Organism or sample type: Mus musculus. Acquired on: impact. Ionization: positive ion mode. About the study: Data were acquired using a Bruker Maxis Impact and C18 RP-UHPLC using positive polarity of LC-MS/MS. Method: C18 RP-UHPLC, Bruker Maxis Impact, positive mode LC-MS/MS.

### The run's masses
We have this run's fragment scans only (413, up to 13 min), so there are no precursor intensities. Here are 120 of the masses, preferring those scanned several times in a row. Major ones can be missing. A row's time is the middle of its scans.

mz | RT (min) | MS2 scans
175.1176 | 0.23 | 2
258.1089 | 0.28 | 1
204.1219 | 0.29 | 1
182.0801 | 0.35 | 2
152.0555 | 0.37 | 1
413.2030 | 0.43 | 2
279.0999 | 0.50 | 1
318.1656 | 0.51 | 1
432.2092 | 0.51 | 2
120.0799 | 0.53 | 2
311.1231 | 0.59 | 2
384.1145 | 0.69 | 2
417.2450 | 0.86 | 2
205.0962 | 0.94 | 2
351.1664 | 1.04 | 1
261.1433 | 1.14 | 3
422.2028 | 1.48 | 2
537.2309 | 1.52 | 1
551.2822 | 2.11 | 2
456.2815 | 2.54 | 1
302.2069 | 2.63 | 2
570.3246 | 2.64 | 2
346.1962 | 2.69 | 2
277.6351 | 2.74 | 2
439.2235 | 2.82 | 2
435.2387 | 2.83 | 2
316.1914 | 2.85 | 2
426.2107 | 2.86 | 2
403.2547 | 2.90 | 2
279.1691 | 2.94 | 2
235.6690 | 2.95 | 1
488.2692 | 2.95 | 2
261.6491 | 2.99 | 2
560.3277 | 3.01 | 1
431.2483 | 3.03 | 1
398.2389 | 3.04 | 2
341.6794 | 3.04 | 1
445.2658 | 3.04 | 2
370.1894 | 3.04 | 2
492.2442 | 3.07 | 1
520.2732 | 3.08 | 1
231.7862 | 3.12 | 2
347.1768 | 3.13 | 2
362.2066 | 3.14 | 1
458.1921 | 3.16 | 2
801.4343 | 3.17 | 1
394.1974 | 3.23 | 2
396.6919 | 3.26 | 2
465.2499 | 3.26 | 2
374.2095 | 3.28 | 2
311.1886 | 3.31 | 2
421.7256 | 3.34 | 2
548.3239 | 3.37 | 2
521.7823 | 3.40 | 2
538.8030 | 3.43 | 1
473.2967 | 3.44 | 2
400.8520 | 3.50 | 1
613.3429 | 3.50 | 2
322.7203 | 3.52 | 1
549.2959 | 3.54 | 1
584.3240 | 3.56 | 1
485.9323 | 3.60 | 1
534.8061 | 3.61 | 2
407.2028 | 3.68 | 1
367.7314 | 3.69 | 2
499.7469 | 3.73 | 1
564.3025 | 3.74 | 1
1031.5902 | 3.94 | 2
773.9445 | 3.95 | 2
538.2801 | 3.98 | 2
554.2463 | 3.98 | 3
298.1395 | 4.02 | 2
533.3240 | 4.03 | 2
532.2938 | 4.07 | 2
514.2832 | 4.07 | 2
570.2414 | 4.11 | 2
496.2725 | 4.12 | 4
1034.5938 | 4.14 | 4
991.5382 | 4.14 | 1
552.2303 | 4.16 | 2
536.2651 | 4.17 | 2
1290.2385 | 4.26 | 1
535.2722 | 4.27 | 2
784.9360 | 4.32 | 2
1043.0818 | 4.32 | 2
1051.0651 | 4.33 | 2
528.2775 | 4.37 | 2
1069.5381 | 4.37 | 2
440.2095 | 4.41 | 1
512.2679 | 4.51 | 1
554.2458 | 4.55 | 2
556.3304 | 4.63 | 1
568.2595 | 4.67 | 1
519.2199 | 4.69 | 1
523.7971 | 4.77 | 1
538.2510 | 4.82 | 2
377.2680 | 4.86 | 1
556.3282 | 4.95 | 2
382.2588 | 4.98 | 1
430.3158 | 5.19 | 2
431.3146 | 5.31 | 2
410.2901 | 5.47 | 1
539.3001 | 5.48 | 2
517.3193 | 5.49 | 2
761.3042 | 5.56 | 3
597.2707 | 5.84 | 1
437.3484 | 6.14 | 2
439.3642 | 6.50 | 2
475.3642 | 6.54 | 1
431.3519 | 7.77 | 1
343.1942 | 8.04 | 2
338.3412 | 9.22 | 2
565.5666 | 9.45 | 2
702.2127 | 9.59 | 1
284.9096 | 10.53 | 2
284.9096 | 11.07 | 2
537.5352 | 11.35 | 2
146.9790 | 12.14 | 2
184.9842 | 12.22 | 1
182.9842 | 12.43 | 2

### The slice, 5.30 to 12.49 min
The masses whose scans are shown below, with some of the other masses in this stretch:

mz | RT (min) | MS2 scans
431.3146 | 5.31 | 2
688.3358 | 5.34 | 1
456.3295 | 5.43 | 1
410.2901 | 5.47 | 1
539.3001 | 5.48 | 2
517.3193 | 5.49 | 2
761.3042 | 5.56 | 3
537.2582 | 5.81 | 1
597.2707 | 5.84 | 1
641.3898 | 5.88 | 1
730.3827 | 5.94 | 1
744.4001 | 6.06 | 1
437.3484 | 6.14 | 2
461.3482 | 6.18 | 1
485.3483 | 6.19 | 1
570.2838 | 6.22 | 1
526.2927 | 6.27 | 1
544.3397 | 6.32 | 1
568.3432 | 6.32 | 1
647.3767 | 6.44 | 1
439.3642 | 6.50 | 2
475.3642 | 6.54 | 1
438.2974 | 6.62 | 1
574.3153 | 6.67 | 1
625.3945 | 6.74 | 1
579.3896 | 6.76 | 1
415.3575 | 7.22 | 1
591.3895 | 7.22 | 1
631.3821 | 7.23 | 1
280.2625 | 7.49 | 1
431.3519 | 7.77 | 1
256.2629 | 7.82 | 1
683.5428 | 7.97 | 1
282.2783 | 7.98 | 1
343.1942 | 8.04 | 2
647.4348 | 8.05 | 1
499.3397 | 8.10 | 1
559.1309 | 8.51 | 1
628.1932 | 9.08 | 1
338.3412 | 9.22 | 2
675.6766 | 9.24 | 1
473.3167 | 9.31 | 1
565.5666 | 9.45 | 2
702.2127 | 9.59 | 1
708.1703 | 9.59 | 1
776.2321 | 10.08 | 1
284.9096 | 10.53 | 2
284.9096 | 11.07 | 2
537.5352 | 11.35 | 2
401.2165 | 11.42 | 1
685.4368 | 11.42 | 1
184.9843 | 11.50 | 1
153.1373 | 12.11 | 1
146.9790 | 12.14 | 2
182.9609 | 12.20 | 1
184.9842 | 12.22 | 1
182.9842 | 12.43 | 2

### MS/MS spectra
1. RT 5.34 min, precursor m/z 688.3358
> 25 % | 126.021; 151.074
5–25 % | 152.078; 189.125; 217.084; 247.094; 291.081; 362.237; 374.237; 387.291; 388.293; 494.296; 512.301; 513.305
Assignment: Best ion formula, uncertain: C33H54NO12S+.
Annotated peaks:
  m/z 126.021 C2H8NO3S+
  m/z 151.074 C9H11O2+
  m/z 189.125 C13H17O+
  m/z 217.084 C13H13O3+
  m/z 247.094 C14H15O4+
  m/z 291.081 C19H15OS+
  m/z 387.291 C22H43O3S+
  m/z 512.301 C27H46NO6S+
Candidates for C33H53NO12S [M+H]+, with the chance of each:
  Cc1c(OC2OC(C(=O)O)C(O)C(O)C2O)cc2c(c1C)OC(C)(CCCC(C)CCCC(C)CCC(=O)NCCS(=O)(=O)O)CC2 (in silico) 0.11
  something else 0.89

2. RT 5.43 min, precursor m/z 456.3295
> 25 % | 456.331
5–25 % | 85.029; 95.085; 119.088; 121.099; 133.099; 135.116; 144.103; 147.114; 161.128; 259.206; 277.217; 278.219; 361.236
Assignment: Best ion formula, uncertain: C25H46NO6+. This scan alone may not settle the call.

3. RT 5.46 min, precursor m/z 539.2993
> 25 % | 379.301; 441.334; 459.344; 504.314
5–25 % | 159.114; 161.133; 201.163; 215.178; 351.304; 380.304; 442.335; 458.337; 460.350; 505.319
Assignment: Ion formula C27H48NaO7S+; adduct and structure open. Another ion of the same compound would help confirm this.

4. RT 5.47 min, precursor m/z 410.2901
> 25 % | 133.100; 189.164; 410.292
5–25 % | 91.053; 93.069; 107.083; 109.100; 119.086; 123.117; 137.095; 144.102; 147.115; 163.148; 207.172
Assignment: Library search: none. No confident formula. Fragments with one fitting formula: 163.148 C12H19+, 147.115 C11H15+, 137.095 C9H13O+, 133.100 C10H13+, 109.100 C8H13+, 93.069 C7H9+, 91.053 C7H7+. Often a marker: 91.053 (benzyl or tropylium); isomers are possible.

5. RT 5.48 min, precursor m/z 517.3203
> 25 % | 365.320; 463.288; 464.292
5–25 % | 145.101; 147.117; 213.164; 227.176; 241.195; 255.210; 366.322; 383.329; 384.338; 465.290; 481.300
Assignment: C27H49O7S+; most likely C27H48O7S as [M+H]+. No structure assigned.

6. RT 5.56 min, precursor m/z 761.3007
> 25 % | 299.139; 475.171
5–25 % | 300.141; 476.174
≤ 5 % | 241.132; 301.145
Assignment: [M+H]+ of C39H44N4O12; a weak lead is Bilirubin glucuronide, C=CC1=C(C)C(=Cc2[nH]c(Cc3[nH]c(C=C4NC(=O)C(C)=C4C=C)c(C)c3CCC(=O)O)c(CCC(=O)OC3OC(C(=O)O)C(O)C(O)C3O)c2C)NC1=O or something close to it.
Annotated peaks:
  m/z 299.139 C20H17N3+•
Candidates for C39H44N4O12 [M+H]+, with the chance of each:
  Bilirubin glucuronide, C=CC1=C(C)C(=Cc2[nH]c(Cc3[nH]c(C=C4NC(=O)C(C)=C4C=C)c(C)c3CCC(=O)O)c(CCC(=O)OC3OC(C(=O)O)C(O)C(O)C3O)c2C)NC1=O 0.23
  mono(glucosyluronic acid)bilirubin, C=CC1=C(C)C(=Cc2[nH]c(Cc3[nH]c(C=C4NC(=O)C(C)=C4C=C)c(C)c3CCC(=O)OC3OC(C(=O)O)C(O)C(O)C3O)c(CCC(=O)O)c2C)NC1=O 0.21
  C=CC1=C(C)C(=Cc2[nH]c(Cc3[nH]c(C=C4NC(=O)C(C)=C4C=C)c(C)c3CCC(=O)O)c(CCC(=O)OC3C(O)C(O)OC(C(=O)O)C3O)c2C)NC1=O 0.03
  C=CC1=C(C)C(=Cc2[nH]c(Cc3[nH]c(C=C4NC(=O)C(C)=C4C=C)c(C)c3CCC(=O)O)c(CCC(=O)OC3C(O)OC(C(=O)O)C(O)C3O)c2C)NC1=O 0.03
  something else 0.50

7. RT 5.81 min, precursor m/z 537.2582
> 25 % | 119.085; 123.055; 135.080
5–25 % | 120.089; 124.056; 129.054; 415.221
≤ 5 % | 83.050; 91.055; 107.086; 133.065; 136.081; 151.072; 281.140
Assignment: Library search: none. No confident formula. Fragments with one fitting formula: 135.080 C9H11O+, 129.054 C6H9O3+, 123.055 C6H7N2O+, 119.085 C9H11+.

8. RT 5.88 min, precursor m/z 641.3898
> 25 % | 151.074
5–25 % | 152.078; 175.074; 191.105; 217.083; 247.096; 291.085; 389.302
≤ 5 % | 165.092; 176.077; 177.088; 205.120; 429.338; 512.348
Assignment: C34H57O11+; most likely C34H56O11 as [M+H]+. No structure assigned.
Annotated peaks:
  m/z 151.074 C9H11O2+
  m/z 175.074 C11H11O2+
  m/z 191.105 C12H15O2+
  m/z 205.120 C13H17O2+
  m/z 217.083 C13H13O3+
  m/z 247.096 C14H15O4+
  m/z 291.085 C15H15O6+
  m/z 389.302 C25H41O3+

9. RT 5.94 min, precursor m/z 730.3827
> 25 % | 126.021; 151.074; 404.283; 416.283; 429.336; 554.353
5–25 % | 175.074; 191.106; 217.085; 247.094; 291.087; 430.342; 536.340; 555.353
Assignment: Best ion formula, uncertain: C36H60NO12S+. This scan alone may not settle the call.
Annotated peaks:
  m/z 126.021 C2H8NO3S+
  m/z 151.074 C9H11O2+
  m/z 175.074 C11H11O2+
  m/z 191.106 C12H15O2+
  m/z 217.085 C13H13O3+
  m/z 247.094 C14H15O4+
  m/z 291.087 C12H19O6S+
  m/z 429.336 C25H49O3S+
  m/z 536.340 C26H50NO10+
  m/z 555.353 C27H55O9S+
Candidates for C36H59NO12S [M+H]+, with the chance of each:
  Cc1c(OC2OC(C(=O)O)C(O)C(O)C2O)cc2c(c1C)OC(C)(CCCC(C)CCCC(C)CCCC(C)C(=O)NCCS(=O)(=O)O)CC2 (in silico) 0.10
  something else 0.90

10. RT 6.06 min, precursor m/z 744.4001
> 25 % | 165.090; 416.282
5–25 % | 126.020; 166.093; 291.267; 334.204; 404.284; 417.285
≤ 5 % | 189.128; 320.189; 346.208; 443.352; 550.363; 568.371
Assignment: C37H62NO12S+; most likely C37H61NO12S as [M+H]+. No structure assigned.
Annotated peaks:
  m/z 165.090 C10H13O2+
  m/z 291.267 C20H35O+
  m/z 334.204 C16H32NO4S+
  m/z 416.282 C22H42NO4S+
Candidates for C37H61NO12S [M+H]+, with the chance of each:
  Cc1c(C)c2c(c(C)c1OC1OC(C(=O)O)C(O)C(O)C1O)CCC(C)(CCCC(C)CCCC(C)CCCC(C)C(=O)NCCS(=O)(=O)O)O2 (in silico) 0.21
  something else 0.79

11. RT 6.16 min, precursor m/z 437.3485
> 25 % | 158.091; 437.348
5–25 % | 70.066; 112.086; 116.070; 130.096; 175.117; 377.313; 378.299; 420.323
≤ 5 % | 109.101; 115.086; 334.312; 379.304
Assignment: Tentatively the lipid FA 18:2 amide of arginine (C24H44N4O3, [M+H]+).
Annotated peaks:
  m/z 70.066 C4H8N+
  m/z 109.101 C8H13+
  m/z 112.086 C5H10N3+
  m/z 115.086 C5H11N2O+
  m/z 116.070 C5H10NO2+
  m/z 158.091 C6H12N3O2+
  m/z 175.117 C6H15N4O2+
  m/z 377.313 C23H41N2O2+ (loss of CH4N2O)
  m/z 378.299 C23H40NO3+ (loss of CH5N3)
  m/z 437.348 C24H45N4O3+ (precursor)

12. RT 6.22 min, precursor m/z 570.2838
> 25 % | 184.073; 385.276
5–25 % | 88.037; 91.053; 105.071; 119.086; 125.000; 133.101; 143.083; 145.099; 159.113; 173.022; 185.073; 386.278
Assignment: Likely the lipid LPS 22:6 (C28H44NO9P, [M+H]+).
Annotated peaks:
  m/z 91.053 C7H7+
  m/z 184.073 C5H15NO4P+

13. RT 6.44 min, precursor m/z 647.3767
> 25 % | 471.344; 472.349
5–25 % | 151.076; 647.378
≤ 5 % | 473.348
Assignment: C34H56NaO10+; most likely C34H56O10 as [M+Na]+. No structure assigned.
Annotated peaks:
  m/z 471.344 C30H47O4+
  m/z 647.378 C34H56NaO10+ (precursor)

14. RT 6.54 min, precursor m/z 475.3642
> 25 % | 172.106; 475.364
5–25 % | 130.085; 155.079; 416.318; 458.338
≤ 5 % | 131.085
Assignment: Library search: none. No confident formula. Fragments with one fitting formula: 172.106 C7H14N3O2+, 131.085 C10H11+.

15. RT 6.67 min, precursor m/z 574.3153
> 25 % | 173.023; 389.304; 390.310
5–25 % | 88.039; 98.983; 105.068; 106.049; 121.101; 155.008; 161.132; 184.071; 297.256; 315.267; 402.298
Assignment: Tentatively the lipid LPS 22:4 (C28H48NO9P, [M+H]+).
Annotated peaks:
  m/z 88.039 C3H6NO2+
  m/z 98.983 H4O4P+
  m/z 106.049 C3H8NO3+
  m/z 121.101 C9H13+
  m/z 161.132 C12H17+
  m/z 297.256 C22H33+
  m/z 315.267 C22H35O+
  m/z 389.304 C25H41O3+
  m/z 402.298 C25H40NO3+

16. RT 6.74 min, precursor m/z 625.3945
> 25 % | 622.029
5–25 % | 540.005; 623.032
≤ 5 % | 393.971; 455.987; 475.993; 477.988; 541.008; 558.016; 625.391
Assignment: Best ion formula, uncertain: C34H57O10+. This spectrum alone may not be enough to confirm it. Much of the strong signal is not assigned to this ion.

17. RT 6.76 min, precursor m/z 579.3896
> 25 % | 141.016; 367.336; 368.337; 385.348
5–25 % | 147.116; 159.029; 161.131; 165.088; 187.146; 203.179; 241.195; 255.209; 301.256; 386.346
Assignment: Best ion formula, uncertain: C33H55O8+. This spectrum alone may not be enough to confirm it.

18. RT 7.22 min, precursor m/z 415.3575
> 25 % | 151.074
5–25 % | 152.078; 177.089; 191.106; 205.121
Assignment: C28H47O2+; most likely C28H46O2 as [M+H]+. No structure assigned. Likely class: Prenol lipids.
Annotated peaks:
  m/z 151.074 C9H11O2+
  m/z 177.089 C11H13O2+
  m/z 191.106 C12H15O2+
  m/z 205.121 C13H17O2+
Candidates for C28H46O2 [M+H]+, with the chance of each:
  CC(C)=CCCC(C)CCCC(C)CCCC1(C)CCc2cc(O)c(C)c(C)c2O1 0.21
  CC(C)=CCCC(C)CCCC(C)CCCC1(C)CCc2c(C)c(O)cc(C)c2O1 0.13
  something else 0.66

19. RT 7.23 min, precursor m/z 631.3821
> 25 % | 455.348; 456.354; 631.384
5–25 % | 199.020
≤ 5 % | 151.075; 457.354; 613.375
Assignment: C34H56NaO9+; most likely C34H56O9 as [M+Na]+. No structure assigned.
Annotated peaks:
  m/z 151.075 C9H11O2+
  m/z 199.020 C6H8NaO6+
  m/z 631.384 C34H56NaO9+ (precursor)

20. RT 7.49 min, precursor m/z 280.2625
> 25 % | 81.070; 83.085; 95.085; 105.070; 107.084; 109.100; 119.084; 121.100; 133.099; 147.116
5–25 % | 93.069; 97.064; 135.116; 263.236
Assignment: Tentatively the lipid FA 18:2 amide (C18H33NO, [M+H]+).
Annotated peaks:
  m/z 81.070 C6H9+
  m/z 83.085 C6H11+
  m/z 93.069 C7H9+
  m/z 95.085 C7H11+
  m/z 97.064 C6H9O+
  m/z 105.070 C8H9+
  m/z 107.084 C8H11+
  m/z 109.100 C8H13+
  m/z 119.084 C9H11+
  m/z 121.100 C9H13+
  m/z 135.116 C10H15+
  m/z 147.116 C11H15+
  m/z 263.236 C18H31O+ (loss of NH3)

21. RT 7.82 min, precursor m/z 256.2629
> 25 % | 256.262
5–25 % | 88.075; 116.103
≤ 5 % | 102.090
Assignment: C16H34NO+; most likely C16H33NO as [M+H]+. No structure assigned. This scan alone may not settle the call.
Annotated peaks:
  m/z 88.075 C4H10NO+
  m/z 256.262 C16H34NO+ (precursor)
Candidates for C16H33NO [M+H]+, with the chance of each:
  Palmitamide, CCCCCCCCCCCCCCCC(N)=O 0.12
  N,N-dimethyltetradecanamide, CCCCCCCCCCCCCC(=O)N(C)C 0.09
  N-methylpentadecanamide, CCCCCCCCCCCCCCC(=O)NC 0.05
  N-ethyltetradecanamide, CCCCCCCCCCCCCC(=O)NCC 0.03
  something else 0.71

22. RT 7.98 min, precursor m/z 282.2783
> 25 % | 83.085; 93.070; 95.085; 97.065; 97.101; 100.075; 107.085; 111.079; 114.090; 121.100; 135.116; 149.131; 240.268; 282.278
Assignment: Tentatively the lipid FA 18:1 amide (C18H35NO, [M+H]+).
Annotated peaks:
  m/z 83.085 C6H11+
  m/z 93.070 C7H9+
  m/z 95.085 C7H11+
  m/z 97.065 C6H9O+
  m/z 97.101 C7H13+
  m/z 100.075 C5H10NO+
  m/z 107.085 C8H11+
  m/z 111.079 C7H11O+
  m/z 114.090 C6H12NO+
  m/z 121.100 C9H13+
  m/z 135.116 C10H15+
  m/z 149.131 C11H17+
  m/z 240.268 C16H34N+ (loss of C2H2O)
  m/z 282.278 C18H36NO+ (precursor)

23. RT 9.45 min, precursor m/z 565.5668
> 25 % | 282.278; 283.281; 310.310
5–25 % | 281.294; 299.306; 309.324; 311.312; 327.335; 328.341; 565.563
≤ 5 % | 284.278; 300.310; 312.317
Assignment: Likely N-[2-(hexadecanoylamino)ethyl]octadecanamide, CCCCCCCCCCCCCCCCCC(=O)NCCNC(=O)CCCCCCCCCCCCCCC or a close isomer (C36H72N2O2, [M+H]+). Likely class: Fatty Acyls.
Annotated peaks:
  m/z 281.294 C18H37N2+
  m/z 282.278 C18H36NO+
  m/z 309.324 C20H41N2+
  m/z 310.310 C20H40NO+
  m/z 327.335 C20H43N2O+
  m/z 565.563 C36H73N2O2+ (precursor)

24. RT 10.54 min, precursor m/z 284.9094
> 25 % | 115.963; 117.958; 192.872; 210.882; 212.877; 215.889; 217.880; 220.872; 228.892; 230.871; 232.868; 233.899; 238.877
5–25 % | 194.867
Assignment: Reads as inorganic or metal-containing ion.

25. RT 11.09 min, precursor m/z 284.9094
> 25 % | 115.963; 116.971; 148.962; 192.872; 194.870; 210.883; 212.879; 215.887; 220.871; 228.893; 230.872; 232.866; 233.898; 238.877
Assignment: Reads as inorganic or metal-containing ion.

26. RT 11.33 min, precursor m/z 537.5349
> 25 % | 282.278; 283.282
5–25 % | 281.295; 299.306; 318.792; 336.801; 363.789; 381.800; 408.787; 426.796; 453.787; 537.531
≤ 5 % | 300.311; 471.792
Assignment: [M+H]+ of C34H68N2O2; a weak lead is N-[2-(hexadecanoylamino)ethyl]hexadecanamide, CCCCCCCCCCCCCCCC(=O)NCCNC(=O)CCCCCCCCCCCCCCC or something close to it.

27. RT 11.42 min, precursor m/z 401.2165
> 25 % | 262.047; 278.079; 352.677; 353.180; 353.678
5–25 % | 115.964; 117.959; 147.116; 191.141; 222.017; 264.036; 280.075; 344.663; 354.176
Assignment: Reads as metal adduct ion.

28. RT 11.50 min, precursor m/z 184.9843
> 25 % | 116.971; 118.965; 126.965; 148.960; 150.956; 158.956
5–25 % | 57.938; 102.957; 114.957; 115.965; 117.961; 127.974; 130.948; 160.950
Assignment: Reads as inorganic or metal-containing ion.

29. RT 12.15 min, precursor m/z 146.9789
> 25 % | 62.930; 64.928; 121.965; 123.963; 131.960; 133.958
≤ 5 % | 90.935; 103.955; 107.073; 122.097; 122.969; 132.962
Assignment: Reads as inorganic or metal-containing ion.

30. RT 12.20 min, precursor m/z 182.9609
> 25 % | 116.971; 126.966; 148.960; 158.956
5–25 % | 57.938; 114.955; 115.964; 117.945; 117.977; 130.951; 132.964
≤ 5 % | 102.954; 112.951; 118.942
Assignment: Reads as inorganic or metal-containing ion.

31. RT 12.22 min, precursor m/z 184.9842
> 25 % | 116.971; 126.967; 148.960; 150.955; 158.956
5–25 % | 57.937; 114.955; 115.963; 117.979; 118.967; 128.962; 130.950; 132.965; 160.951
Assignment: Reads as inorganic or metal-containing ion.

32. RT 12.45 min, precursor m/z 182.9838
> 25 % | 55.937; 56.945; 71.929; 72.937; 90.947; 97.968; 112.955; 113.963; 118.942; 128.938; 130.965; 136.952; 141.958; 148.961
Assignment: Reads as inorganic or metal-containing ion.

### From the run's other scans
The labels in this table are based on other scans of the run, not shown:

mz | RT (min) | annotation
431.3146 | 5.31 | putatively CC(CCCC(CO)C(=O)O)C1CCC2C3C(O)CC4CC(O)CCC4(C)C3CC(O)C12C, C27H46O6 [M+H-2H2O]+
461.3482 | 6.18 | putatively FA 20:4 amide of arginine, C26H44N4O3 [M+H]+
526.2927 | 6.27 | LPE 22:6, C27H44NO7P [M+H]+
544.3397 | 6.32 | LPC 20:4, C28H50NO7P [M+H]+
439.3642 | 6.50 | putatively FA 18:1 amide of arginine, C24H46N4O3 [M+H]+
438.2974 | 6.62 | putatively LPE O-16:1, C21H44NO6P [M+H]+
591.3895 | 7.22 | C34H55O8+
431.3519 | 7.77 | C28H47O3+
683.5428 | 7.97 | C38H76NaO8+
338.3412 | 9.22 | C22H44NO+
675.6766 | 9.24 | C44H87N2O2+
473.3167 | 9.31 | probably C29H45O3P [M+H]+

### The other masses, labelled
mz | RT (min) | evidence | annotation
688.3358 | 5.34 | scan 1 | tentatively C33H54NO12S+
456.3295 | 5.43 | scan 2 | tentatively C25H46NO6+
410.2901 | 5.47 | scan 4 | unassigned
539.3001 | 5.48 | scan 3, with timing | probably [M+Na]+ of the molecule that gives 517.3193 (C27H48O7S)
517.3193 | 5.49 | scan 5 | probably C27H48O7S [M+H]+
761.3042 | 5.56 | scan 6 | tentatively Bilirubin glucuronide or an isomer, C39H44N4O12 [M+H]+
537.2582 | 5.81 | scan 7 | unassigned
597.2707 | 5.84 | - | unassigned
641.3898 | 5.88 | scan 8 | probably C34H56O11 [M+H]+
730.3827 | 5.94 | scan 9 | tentatively C36H60NO12S+
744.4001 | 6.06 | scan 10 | probably C37H61NO12S [M+H]+
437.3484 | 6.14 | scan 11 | tentatively FA 18:2 amide of arginine, C24H44N4O3 [M+H]+
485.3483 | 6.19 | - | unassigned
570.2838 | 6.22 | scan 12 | likely LPS 22:6, C28H44NO9P [M+H]+
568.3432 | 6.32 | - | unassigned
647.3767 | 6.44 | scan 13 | probably C34H56O10 [M+Na]+
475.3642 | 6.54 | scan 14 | unassigned
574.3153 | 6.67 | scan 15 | tentatively LPS 22:4, C28H48NO9P [M+H]+
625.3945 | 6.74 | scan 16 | tentatively C34H57O10+ (the spectrum may be mixed)
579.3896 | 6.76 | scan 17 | tentatively C33H55O8+
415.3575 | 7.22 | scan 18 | probably C28H46O2 [M+H]+
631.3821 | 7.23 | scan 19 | probably C34H56O9 [M+Na]+
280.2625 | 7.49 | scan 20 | tentatively FA 18:2 amide, C18H33NO [M+H]+
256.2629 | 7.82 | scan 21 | probably C16H33NO [M+H]+
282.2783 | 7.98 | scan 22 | tentatively FA 18:1 amide, C18H35NO [M+H]+, usually a lab contaminant
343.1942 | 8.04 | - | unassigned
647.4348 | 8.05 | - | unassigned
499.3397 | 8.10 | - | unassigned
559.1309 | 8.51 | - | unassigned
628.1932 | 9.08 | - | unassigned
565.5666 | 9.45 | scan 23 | likely N-[2-(hexadecanoylamino)ethyl]octadecanamide or an isomer, C36H72N2O2 [M+H]+, usually a lab contaminant
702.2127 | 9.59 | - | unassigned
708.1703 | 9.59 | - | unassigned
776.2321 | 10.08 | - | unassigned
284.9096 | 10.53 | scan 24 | probably an inorganic or metal-containing ion
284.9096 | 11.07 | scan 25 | probably an inorganic or metal-containing ion
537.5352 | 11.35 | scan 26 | tentatively N-[2-(hexadecanoylamino)ethyl]hexadecanamide or an isomer, C34H68N2O2 [M+H]+, usually a lab contaminant
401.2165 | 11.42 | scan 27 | probably a metal adduct ion
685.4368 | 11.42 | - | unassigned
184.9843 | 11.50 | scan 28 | probably an inorganic or metal-containing ion
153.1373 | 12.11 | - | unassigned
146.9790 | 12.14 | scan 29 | probably an inorganic or metal-containing ion
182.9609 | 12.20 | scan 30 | probably an inorganic or metal-containing ion
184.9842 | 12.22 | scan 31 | probably an inorganic or metal-containing ion
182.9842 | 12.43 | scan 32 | probably an inorganic or metal-containing ion

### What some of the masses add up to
- At 5.49 min, 2 masses probably come from one molecule, C27H48O7S: 517.3193 [M+H]+ and 539.3001 [M+Na]+.